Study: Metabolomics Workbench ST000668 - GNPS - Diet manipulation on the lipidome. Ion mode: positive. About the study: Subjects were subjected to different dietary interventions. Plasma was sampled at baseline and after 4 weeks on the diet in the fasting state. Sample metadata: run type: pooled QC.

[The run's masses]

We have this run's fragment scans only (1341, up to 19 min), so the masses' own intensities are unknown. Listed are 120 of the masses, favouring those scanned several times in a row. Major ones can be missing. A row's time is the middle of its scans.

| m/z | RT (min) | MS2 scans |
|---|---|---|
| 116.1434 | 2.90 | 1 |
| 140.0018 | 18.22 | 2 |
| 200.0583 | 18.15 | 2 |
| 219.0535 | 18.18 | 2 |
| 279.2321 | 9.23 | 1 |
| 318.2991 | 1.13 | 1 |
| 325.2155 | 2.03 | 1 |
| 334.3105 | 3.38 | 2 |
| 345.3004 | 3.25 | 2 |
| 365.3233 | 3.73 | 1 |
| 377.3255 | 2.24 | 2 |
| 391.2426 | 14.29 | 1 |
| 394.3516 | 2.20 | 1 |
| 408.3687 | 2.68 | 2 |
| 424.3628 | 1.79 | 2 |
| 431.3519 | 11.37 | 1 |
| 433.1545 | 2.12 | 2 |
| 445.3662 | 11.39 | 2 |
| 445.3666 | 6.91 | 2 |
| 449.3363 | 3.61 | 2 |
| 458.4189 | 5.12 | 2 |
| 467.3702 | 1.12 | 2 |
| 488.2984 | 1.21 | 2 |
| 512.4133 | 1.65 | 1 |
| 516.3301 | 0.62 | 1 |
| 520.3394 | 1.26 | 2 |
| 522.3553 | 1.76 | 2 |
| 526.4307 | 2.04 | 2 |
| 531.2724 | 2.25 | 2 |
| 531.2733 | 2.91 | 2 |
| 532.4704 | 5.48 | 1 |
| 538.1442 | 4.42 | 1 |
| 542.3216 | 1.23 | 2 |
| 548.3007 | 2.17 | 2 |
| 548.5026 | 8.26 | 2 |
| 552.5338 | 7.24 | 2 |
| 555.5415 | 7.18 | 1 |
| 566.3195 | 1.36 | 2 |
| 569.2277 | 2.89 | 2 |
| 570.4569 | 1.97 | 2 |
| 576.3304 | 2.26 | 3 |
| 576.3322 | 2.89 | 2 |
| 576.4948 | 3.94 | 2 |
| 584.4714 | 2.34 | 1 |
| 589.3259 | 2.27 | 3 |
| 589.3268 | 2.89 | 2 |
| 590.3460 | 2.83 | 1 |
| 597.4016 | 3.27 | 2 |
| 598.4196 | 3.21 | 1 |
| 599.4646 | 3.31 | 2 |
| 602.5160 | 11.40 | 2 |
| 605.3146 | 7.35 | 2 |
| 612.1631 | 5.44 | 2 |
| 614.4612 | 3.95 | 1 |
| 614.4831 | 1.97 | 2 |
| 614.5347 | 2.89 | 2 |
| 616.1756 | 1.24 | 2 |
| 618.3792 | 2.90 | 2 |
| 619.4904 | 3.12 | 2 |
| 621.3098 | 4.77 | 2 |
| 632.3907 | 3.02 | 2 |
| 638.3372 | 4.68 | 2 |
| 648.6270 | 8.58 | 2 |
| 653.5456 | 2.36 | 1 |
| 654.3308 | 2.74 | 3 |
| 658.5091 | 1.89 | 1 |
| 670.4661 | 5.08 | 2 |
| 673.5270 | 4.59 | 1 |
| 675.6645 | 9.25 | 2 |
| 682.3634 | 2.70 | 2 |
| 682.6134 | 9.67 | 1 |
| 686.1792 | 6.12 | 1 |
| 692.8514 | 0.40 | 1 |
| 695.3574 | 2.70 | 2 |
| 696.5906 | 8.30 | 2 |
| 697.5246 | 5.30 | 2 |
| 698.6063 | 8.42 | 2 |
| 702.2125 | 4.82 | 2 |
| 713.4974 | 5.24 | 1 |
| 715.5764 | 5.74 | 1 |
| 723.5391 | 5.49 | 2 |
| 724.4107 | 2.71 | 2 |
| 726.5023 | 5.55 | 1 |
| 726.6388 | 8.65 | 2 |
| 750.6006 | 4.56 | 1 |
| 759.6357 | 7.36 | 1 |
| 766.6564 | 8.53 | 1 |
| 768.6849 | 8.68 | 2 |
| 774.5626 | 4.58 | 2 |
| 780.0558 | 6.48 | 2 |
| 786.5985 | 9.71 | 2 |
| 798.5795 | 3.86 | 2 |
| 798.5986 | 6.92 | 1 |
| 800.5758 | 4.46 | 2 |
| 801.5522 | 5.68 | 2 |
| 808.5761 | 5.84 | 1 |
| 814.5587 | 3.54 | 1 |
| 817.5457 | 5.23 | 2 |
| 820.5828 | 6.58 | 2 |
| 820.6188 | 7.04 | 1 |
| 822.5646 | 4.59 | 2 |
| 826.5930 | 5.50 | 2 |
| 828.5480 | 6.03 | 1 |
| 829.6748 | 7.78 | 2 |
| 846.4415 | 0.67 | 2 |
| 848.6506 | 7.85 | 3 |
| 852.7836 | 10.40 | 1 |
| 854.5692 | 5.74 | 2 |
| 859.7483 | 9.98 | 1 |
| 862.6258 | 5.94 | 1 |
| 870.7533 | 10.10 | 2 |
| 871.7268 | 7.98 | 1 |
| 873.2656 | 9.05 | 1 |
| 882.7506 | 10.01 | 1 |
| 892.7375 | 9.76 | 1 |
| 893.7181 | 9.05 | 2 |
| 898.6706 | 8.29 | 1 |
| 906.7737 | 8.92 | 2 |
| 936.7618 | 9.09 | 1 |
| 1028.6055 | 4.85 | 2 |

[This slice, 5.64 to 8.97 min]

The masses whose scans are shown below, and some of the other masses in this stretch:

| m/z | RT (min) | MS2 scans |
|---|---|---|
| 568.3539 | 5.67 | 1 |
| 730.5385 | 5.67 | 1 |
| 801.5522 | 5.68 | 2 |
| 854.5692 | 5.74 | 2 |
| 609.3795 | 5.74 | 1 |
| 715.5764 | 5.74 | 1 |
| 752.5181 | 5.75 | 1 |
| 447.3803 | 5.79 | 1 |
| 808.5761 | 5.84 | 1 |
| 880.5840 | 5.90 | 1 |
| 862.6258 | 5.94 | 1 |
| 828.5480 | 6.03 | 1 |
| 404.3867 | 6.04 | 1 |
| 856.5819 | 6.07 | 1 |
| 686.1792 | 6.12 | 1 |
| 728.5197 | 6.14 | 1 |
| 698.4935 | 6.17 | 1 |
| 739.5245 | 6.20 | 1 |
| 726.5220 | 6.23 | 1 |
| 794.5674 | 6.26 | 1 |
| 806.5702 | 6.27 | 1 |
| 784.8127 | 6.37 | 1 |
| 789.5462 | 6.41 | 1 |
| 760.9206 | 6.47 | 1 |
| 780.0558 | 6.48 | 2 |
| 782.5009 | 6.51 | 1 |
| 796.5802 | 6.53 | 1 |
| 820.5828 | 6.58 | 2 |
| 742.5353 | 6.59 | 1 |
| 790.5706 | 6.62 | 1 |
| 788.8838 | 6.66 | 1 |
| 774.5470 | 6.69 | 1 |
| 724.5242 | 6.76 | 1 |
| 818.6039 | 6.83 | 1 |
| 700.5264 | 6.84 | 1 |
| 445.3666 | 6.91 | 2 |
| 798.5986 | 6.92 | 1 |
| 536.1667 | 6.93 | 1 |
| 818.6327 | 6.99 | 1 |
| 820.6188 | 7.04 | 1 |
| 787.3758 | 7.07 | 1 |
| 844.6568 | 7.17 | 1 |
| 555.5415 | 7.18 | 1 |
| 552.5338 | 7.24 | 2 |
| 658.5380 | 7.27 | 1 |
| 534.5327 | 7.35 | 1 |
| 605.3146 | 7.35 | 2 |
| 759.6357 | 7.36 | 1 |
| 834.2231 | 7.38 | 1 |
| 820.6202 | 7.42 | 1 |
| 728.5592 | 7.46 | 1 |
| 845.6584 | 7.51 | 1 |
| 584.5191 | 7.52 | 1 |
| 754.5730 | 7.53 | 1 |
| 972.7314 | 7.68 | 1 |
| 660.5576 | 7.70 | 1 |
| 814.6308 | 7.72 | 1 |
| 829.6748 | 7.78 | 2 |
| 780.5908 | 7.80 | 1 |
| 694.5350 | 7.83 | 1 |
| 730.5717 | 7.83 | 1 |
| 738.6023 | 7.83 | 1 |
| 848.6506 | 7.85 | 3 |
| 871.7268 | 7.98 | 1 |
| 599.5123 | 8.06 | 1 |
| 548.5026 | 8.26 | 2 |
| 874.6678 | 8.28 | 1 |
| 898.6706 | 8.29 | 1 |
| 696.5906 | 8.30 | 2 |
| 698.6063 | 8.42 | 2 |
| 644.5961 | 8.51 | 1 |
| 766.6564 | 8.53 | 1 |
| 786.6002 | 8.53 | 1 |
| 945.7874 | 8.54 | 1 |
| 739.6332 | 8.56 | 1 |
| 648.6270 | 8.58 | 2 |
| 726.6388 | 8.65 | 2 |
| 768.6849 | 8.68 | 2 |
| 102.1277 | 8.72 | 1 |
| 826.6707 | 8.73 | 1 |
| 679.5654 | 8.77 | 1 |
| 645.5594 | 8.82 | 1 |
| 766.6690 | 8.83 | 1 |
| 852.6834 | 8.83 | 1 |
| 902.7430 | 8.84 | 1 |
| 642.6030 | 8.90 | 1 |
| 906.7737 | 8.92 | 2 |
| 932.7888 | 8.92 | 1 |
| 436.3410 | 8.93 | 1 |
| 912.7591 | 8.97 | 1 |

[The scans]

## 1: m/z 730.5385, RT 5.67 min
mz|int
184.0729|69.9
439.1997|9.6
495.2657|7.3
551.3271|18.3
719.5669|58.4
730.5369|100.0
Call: [M+H]+ of PC 32:2, C40H76NO8P (rule-based lipid annotation). Only the total of carbons and double bonds is known.
Annotated peaks:
  730.5369: precursor
  184.0729: C5H15NO4P+

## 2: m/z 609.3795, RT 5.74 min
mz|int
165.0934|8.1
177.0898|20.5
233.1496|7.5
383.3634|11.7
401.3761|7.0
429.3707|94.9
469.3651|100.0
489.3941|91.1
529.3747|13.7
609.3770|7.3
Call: Ion formula probably C36H54N2O4P+. This ion alone may not settle the call.

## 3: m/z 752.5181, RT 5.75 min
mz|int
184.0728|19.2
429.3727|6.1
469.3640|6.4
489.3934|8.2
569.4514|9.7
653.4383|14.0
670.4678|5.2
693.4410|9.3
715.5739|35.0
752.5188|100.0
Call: Appears at about the same time as scan 1, and the two masses fit one molecule, C40H76NO8P, as [M+H]+ there and [M+Na]+ here. The ion is then C40H76NNaO8P+.
Annotated peaks:
  752.5188: precursor
  693.4410: C37H67NaO8P+

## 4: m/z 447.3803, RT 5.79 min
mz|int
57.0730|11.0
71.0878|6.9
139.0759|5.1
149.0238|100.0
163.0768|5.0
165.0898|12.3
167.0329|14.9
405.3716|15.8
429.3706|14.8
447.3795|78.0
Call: Mass differences fit H2O to 429.3706, C2H2O to 405.3716. No confident formula. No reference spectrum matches.

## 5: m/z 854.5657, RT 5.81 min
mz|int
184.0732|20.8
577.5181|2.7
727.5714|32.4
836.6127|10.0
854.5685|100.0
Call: PC 42:10, C50H80NO8P, [M+H]+; phosphatidylcholine by its class-specific fragments. Sum composition; the individual chains are not resolved.
Annotated peaks:
  854.5685: precursor
  577.5181: C37H69O4+
  184.0732: C5H15NO4P+

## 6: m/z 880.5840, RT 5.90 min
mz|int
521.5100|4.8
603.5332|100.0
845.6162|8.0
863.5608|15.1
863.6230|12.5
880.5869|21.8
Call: Likely formula C45H83O13P ([M+NH4]+, ion C45H87NO13P+).
Annotated peaks:
  880.5869: precursor
  863.5608: C45H84O13P+
  603.5332: C39H71O4+

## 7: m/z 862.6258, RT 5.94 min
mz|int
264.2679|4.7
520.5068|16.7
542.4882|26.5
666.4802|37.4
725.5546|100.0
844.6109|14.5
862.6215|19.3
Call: Probably Hex2Cer 34:1;O2, C46H87NO13, as [M+H]+.
Annotated peaks:
  862.6215: precursor
  844.6109: C46H86NO12+
  725.5546: C42H77O9+
  666.4802: C34H68NO11+
  520.5068: C34H66NO2+
  264.2679: C18H34N+

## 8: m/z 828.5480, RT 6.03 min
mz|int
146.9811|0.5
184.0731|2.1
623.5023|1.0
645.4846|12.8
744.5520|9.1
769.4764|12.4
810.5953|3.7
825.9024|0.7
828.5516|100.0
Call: Likely formula C46H80NO8P ([M+Na]+, ion C46H80NNaO8P+). Likely class: Glycerophospholipids.
Annotated peaks:
  828.5516: precursor
  769.4764: C43H71NaO8P+
  146.9811: C2H5NaO4P+

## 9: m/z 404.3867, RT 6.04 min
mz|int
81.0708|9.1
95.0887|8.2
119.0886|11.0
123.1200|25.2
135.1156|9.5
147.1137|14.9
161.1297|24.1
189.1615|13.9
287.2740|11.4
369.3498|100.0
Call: Mass differences fit H2O + NH3 to 369.3498. Candidate ion formulas, none certain: C27H50NO+, score 0.53. The first would be C27H49NO as [M+H]+. If C27H50NO+: assigned ions: 369.3498 C27H45+, 287.2740 C21H35+, 135.1156 C10H15+, 81.0708 C6H9+. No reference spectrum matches.

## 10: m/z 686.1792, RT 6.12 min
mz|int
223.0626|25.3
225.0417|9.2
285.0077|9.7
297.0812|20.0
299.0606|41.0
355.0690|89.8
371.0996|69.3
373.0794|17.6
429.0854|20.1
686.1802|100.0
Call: Reads as siloxane background ion.

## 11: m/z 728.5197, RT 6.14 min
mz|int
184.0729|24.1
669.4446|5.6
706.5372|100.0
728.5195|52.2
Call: The ion is C38H76NNaO8P+. This ion alone may not settle the call. Much of the strong signal is not assigned to this ion.

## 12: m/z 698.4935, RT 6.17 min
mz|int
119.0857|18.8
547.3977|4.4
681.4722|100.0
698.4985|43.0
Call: Ion formula probably C42H68NO7+.
Candidates for C42H64O7 [M+NH4]+, with the chance of each:
  CCCCCCCCCCCCCCCCCC(=O)OCC(O)C1OC(c2ccc(C)c(C)c2)OC2COC(c3ccc(C)c(C)c3)OC21: 0.14
  none of these: 0.86
Annotated peaks:
  698.4985: precursor
  681.4722: C42H65O7+
  547.3977: C33H55O6+
  119.0857: C9H11+

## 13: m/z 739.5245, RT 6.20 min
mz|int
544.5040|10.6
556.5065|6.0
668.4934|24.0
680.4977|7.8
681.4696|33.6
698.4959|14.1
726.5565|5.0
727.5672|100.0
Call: Ion formula probably C44H71N2O7+. This ion alone may not settle the call.

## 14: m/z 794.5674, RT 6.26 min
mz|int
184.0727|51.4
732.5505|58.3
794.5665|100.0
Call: The ion is C45H81NO8P+.

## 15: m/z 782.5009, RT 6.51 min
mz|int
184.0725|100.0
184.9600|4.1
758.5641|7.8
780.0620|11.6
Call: Ion formula probably C42H73NO10P+. Likely class: Glycerophospholipids.
Candidates for C42H72NO10P [M+H]+, with the chance of each:
  CCCCC=CCCCCCCCC(=O)OCC(COP(=O)([O-])OCC[N+](C)(C)C)OC(=O)CCCC=CCC1C=CC(=O)C1C=CC(O)CCCCC: 0.17
  CCCCC=CCCCCCCCC(=O)OC(COC(=O)CCCC=CCC1C=CC(=O)C1C=CC(O)CCCCC)COP(=O)([O-])OCC[N+](C)(C)C: 0.06
  none of these: 0.77
Annotated peaks:
  184.0725: C5H15NO4P+

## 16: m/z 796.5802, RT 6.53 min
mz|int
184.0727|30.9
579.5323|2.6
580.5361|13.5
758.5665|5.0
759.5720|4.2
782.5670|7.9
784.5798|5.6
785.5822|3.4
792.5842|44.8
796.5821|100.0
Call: Ion formula probably C45H83NO8P+. A better scan would help confirm this.
Annotated peaks:
  796.5821: precursor
  782.5670: C44H81NO8P+
  758.5665: C42H81NO8P+
  579.5323: C37H71O4+
  184.0727: C5H15NO4P+

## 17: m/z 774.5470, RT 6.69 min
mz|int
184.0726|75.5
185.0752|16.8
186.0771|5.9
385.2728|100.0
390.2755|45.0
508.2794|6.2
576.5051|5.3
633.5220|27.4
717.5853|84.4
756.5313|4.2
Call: The ion is C45H77NO7P+. Likely class: Glycerophospholipids.
Annotated peaks:
  756.5313: C45H75NO6P+
  508.2794: C27H43NO6P+
  390.2755: C20H41NO4P+
  184.0726: C5H15NO4P+

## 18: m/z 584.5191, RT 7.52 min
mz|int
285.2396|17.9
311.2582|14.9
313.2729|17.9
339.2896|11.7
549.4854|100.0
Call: Likely formula C35H66O5 ([M+NH4]+, ion C35H70NO5+).
Annotated peaks:
  549.4854: C35H65O4+
  339.2896: C21H39O3+
  313.2729: C19H37O3+
  311.2582: C19H35O3+

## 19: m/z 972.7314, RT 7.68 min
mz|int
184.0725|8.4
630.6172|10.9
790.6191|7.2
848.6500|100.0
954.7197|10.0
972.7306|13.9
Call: [M+H]+ of Hex2Cer 42:2;O2, C54H101NO13.
Annotated peaks:
  972.7306: precursor
  954.7197: C54H100NO12+
  848.6500: C46H90NO12+
  630.6172: C42H80NO2+

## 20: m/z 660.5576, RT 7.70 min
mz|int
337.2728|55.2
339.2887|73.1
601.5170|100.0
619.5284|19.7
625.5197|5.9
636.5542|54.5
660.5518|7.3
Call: Likely formula C41H70O5 ([M+NH4]+, ion C41H74NO5+).
Annotated peaks:
  660.5518: precursor
  625.5197: C41H69O4+
  619.5284: C39H71O5+
  601.5170: C39H69O4+
  339.2887: C21H39O3+
  337.2728: C21H37O3+

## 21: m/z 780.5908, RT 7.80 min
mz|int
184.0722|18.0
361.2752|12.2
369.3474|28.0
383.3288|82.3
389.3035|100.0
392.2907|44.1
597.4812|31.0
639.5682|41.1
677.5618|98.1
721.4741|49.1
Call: The ion is C45H83NO7P+. Likely class: Glycerophospholipids.
Annotated peaks:
  677.5618: C42H78O4P+
  639.5682: C43H75O3+
  597.4812: C32H70O7P+
  392.2907: C20H43NO4P+
  389.3035: C25H41O3+
  383.3288: C27H43O+
  361.2752: C23H37O3+
  184.0722: C5H15NO4P+

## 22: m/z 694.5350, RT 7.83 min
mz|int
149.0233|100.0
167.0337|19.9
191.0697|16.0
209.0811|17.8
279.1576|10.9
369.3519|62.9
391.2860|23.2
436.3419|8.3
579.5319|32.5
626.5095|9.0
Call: The ion is C37H77NO8P+.
Annotated peaks:
  626.5095: C33H73NO7P+
  369.3519: C27H45+
  279.1576: C16H23O4+
  209.0811: C11H13O4+
  191.0697: C11H11O3+
  167.0337: C8H7O4+
  149.0233: C8H5O3+

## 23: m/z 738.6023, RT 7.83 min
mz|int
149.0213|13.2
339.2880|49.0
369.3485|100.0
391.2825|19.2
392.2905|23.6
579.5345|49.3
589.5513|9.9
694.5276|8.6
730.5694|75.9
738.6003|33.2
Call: Likely formula C47H76O5 ([M+NH4]+, ion C47H80NO5+). Likely class: Steroids and steroid derivatives.
Annotated peaks:
  738.6003: precursor
  589.5513: C39H73O3+
  579.5345: C37H71O4+
  392.2905: C24H40O4+•
  391.2825: C24H39O4+
  369.3485: C27H45+
  339.2880: C21H39O3+

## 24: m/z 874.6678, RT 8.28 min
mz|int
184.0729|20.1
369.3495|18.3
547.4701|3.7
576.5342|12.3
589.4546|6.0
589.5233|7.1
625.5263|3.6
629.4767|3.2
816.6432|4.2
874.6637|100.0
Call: ether phosphatidylcholine; PC O-44:7; C52H92NO7P; [M+H]+.
Annotated peaks:
  874.6637: precursor
  816.6432: C50H89O6P+•
  589.4546: C33H66O6P+
  576.5342: C37H70NO3+
  547.4701: C35H63O4+
  369.3495: C27H45+
  184.0729: C5H15NO4P+

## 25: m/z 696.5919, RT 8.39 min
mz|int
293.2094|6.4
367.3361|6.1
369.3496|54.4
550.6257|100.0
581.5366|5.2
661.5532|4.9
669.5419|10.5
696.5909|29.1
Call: The ion is C45H78NO4+. Much of the strong signal is not assigned to this ion.

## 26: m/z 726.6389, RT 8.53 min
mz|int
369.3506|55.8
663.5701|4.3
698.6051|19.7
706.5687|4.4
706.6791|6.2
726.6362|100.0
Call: Ion formula probably C47H84NO4+.
Annotated peaks:
  726.6362: precursor
  698.6051: C45H80NO4+
  663.5701: C45H75O3+
  369.3506: C27H45+

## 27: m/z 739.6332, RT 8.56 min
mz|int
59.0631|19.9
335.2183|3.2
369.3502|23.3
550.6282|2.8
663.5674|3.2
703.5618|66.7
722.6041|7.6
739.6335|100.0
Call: Ion formula probably C47H83N2O4+. This ion alone may not settle the call.

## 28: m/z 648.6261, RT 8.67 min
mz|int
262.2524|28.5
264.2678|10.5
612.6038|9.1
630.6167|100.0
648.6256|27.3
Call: Likely formula C42H81NO3 ([M+H]+, ion C42H82NO3+). Likely class: Sphingolipids.
Annotated peaks:
  648.6256: precursor
  630.6167: C42H80NO2+
  612.6038: C42H78NO+
  264.2678: C18H34N+
  262.2524: C18H32N+

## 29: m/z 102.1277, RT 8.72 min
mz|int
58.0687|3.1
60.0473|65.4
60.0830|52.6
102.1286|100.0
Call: Ion formula probably C6H16N+.

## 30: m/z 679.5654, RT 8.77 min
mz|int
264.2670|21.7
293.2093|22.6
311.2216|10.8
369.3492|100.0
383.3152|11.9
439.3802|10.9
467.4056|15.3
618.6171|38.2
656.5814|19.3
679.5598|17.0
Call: The ion is C45H75O4+. Likely class: Steroids and steroid derivatives.
Annotated peaks:
  679.5598: precursor
  467.4056: C29H55O4+
  439.3802: C27H51O4+
  383.3152: C23H43O4+
  369.3492: C27H45+
  311.2216: C18H31O4+
  293.2093: C18H29O3+

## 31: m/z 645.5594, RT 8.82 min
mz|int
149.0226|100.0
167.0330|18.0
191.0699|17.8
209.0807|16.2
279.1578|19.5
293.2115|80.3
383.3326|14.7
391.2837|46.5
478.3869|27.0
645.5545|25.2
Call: Ion formula probably C45H73O2+. A better scan would help confirm this. Much of the strong signal is not assigned to this ion.

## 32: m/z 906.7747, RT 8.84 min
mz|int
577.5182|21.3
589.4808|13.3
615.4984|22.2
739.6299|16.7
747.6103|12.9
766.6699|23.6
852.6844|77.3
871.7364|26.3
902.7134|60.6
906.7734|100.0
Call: The ion is C55H104NO8+. A better scan would help confirm this.

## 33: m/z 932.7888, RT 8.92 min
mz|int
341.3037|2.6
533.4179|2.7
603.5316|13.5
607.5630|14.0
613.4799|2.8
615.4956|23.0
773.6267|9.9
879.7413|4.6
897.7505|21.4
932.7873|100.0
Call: Ion formula probably C57H106NO8+.
Annotated peaks:
  932.7873: precursor
  897.7505: C57H101O7+
  879.7413: C57H99O6+
  773.6267: C48H85O7+
  615.4956: C39H67O5+
  607.5630: C39H75O4+
  603.5316: C39H71O4+
  533.4179: C33H57O5+
  341.3037: C21H41O3+

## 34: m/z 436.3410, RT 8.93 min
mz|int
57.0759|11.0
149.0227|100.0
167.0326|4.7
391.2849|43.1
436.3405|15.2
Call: Likely formula C26H42O4 ([M+NH4]+, ion C26H46NO4+). Likely class: Benzene and substituted derivatives. A better scan would help confirm this.
Candidates for C26H42O4 [M+NH4]+, with the chance of each:
  Dinonyl phthalate, CCCCCCCCCOC(=O)c1ccccc1C(=O)OCCCCCCCCC: 0.10
  Octyl decyl phthalate, CCCCCCCCCCOC(=O)c1ccccc1C(=O)OCCCCCCCC: 0.05
  1-O-heptyl 2-O-undecyl benzene-1,2-dicarboxylate, CCCCCCCCCCCOC(=O)c1ccccc1C(=O)OCCCCCCC: 0.03
  bis(2-ethylheptyl) benzene-1,2-dicarboxylate, CCCCCC(CC)COC(=O)c1ccccc1C(=O)OCC(CC)CCCCC: 0.03
  none of these: 0.79
Annotated peaks:
  436.3405: precursor
  391.2849: C24H39O4+
  167.0326: C8H7O4+
  149.0227: C8H5O3+

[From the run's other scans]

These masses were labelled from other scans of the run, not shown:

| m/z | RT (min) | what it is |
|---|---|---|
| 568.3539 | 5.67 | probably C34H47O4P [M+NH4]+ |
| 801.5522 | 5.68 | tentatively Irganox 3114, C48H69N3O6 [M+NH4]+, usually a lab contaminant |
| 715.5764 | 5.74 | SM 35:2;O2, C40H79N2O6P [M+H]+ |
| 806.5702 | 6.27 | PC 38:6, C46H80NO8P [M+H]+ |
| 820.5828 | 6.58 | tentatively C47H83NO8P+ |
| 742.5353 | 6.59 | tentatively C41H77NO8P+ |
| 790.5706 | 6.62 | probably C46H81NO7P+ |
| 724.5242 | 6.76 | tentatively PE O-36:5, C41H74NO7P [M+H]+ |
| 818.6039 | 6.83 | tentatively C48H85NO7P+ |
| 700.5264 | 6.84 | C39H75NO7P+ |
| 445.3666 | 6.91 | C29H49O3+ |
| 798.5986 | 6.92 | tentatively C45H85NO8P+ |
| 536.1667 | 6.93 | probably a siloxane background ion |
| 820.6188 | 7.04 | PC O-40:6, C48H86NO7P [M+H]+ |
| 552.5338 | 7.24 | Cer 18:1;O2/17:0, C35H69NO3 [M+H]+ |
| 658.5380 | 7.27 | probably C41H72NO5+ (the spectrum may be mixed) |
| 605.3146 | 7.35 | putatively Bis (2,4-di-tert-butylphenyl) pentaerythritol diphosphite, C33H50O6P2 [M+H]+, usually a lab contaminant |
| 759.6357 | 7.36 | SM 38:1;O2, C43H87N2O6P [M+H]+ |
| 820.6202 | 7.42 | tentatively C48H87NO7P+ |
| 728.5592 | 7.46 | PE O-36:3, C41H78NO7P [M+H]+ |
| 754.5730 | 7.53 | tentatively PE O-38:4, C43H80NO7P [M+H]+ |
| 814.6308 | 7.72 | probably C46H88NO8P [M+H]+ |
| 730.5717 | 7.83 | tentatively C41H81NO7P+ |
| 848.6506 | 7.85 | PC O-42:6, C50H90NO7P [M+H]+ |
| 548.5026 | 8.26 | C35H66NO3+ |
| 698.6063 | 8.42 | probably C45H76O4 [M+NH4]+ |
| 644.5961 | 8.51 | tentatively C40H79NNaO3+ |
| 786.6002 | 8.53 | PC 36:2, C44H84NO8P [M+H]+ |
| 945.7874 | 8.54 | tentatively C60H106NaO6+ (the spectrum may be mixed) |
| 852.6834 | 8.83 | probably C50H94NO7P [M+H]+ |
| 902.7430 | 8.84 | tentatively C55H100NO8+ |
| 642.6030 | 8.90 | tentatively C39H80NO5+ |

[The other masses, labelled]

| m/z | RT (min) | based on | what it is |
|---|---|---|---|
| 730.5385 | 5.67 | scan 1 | PC 32:2, C40H76NO8P [M+H]+ |
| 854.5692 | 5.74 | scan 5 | PC 42:10, C50H80NO8P [M+H]+ |
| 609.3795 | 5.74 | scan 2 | tentatively C36H54N2O4P+ |
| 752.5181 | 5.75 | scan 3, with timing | probably [M+Na]+ of the molecule that gives 730.5385 (PC 32:2) |
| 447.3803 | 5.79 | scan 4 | unknown |
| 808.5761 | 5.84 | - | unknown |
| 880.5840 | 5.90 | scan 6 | probably C45H83O13P [M+NH4]+ |
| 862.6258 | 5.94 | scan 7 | likely Hex2Cer 34:1;O2, C46H87NO13 [M+H]+ |
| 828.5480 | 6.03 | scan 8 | probably C46H80NO8P [M+Na]+ |
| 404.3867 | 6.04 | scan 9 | unknown |
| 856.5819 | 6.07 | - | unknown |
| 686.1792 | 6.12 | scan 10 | probably a siloxane background ion |
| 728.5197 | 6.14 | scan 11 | probably C38H76NNaO8P+ (the spectrum may be mixed) |
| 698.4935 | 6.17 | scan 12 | tentatively C42H68NO7+ |
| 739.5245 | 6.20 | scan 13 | tentatively C44H71N2O7+ |
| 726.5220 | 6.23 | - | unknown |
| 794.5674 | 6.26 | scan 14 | probably C45H81NO8P+ |
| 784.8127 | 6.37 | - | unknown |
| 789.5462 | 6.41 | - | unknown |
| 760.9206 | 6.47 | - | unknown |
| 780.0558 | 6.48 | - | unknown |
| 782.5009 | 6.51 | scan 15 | tentatively C42H73NO10P+ |
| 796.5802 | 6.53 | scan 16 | tentatively C45H83NO8P+ |
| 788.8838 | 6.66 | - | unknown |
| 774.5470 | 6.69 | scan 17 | C45H77NO7P+ |
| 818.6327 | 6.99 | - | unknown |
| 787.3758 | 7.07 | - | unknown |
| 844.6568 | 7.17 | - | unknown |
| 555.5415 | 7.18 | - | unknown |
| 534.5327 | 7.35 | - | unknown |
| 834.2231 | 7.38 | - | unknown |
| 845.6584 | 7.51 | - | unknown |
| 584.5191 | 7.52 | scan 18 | probably C35H66O5 [M+NH4]+ |
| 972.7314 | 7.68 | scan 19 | Hex2Cer 42:2;O2, C54H101NO13 [M+H]+ |
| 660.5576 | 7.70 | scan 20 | probably C41H70O5 [M+NH4]+ |
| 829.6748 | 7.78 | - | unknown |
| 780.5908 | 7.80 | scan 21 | C45H83NO7P+ |
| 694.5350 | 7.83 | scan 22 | C37H77NO8P+ |
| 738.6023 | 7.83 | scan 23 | probably C47H76O5 [M+NH4]+ |
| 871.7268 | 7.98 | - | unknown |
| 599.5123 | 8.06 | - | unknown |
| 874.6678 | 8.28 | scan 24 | PC O-44:7, C52H92NO7P [M+H]+ |
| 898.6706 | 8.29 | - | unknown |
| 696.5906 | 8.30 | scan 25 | probably C45H78NO4+ (the spectrum may be mixed) |
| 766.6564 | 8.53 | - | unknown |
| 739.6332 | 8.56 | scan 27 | tentatively C47H83N2O4+ |
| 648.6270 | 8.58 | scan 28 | probably C42H81NO3 [M+H]+ |
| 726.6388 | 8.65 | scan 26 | tentatively C47H84NO4+ |
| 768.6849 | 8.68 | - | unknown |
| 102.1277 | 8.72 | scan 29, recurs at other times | tentatively C6H16N+ (perhaps background, or a peak's tail) |
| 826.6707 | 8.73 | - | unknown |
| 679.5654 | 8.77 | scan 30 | C45H75O4+ |
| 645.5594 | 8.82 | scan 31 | tentatively C45H73O2+ (the spectrum may be mixed) |
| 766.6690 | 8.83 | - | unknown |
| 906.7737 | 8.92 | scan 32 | probably C55H104NO8+ |
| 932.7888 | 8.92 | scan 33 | tentatively C57H106NO8+ |
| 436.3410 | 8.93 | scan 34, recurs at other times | probably C26H42O4 [M+NH4]+ (perhaps background, or a peak's tail) |
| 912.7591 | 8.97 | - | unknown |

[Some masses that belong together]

- At 5.67 min, 2 masses probably come from one molecule, PC 32:2 (C40H76NO8P): 730.5385 [M+H]+ and 752.5181 [M+Na]+.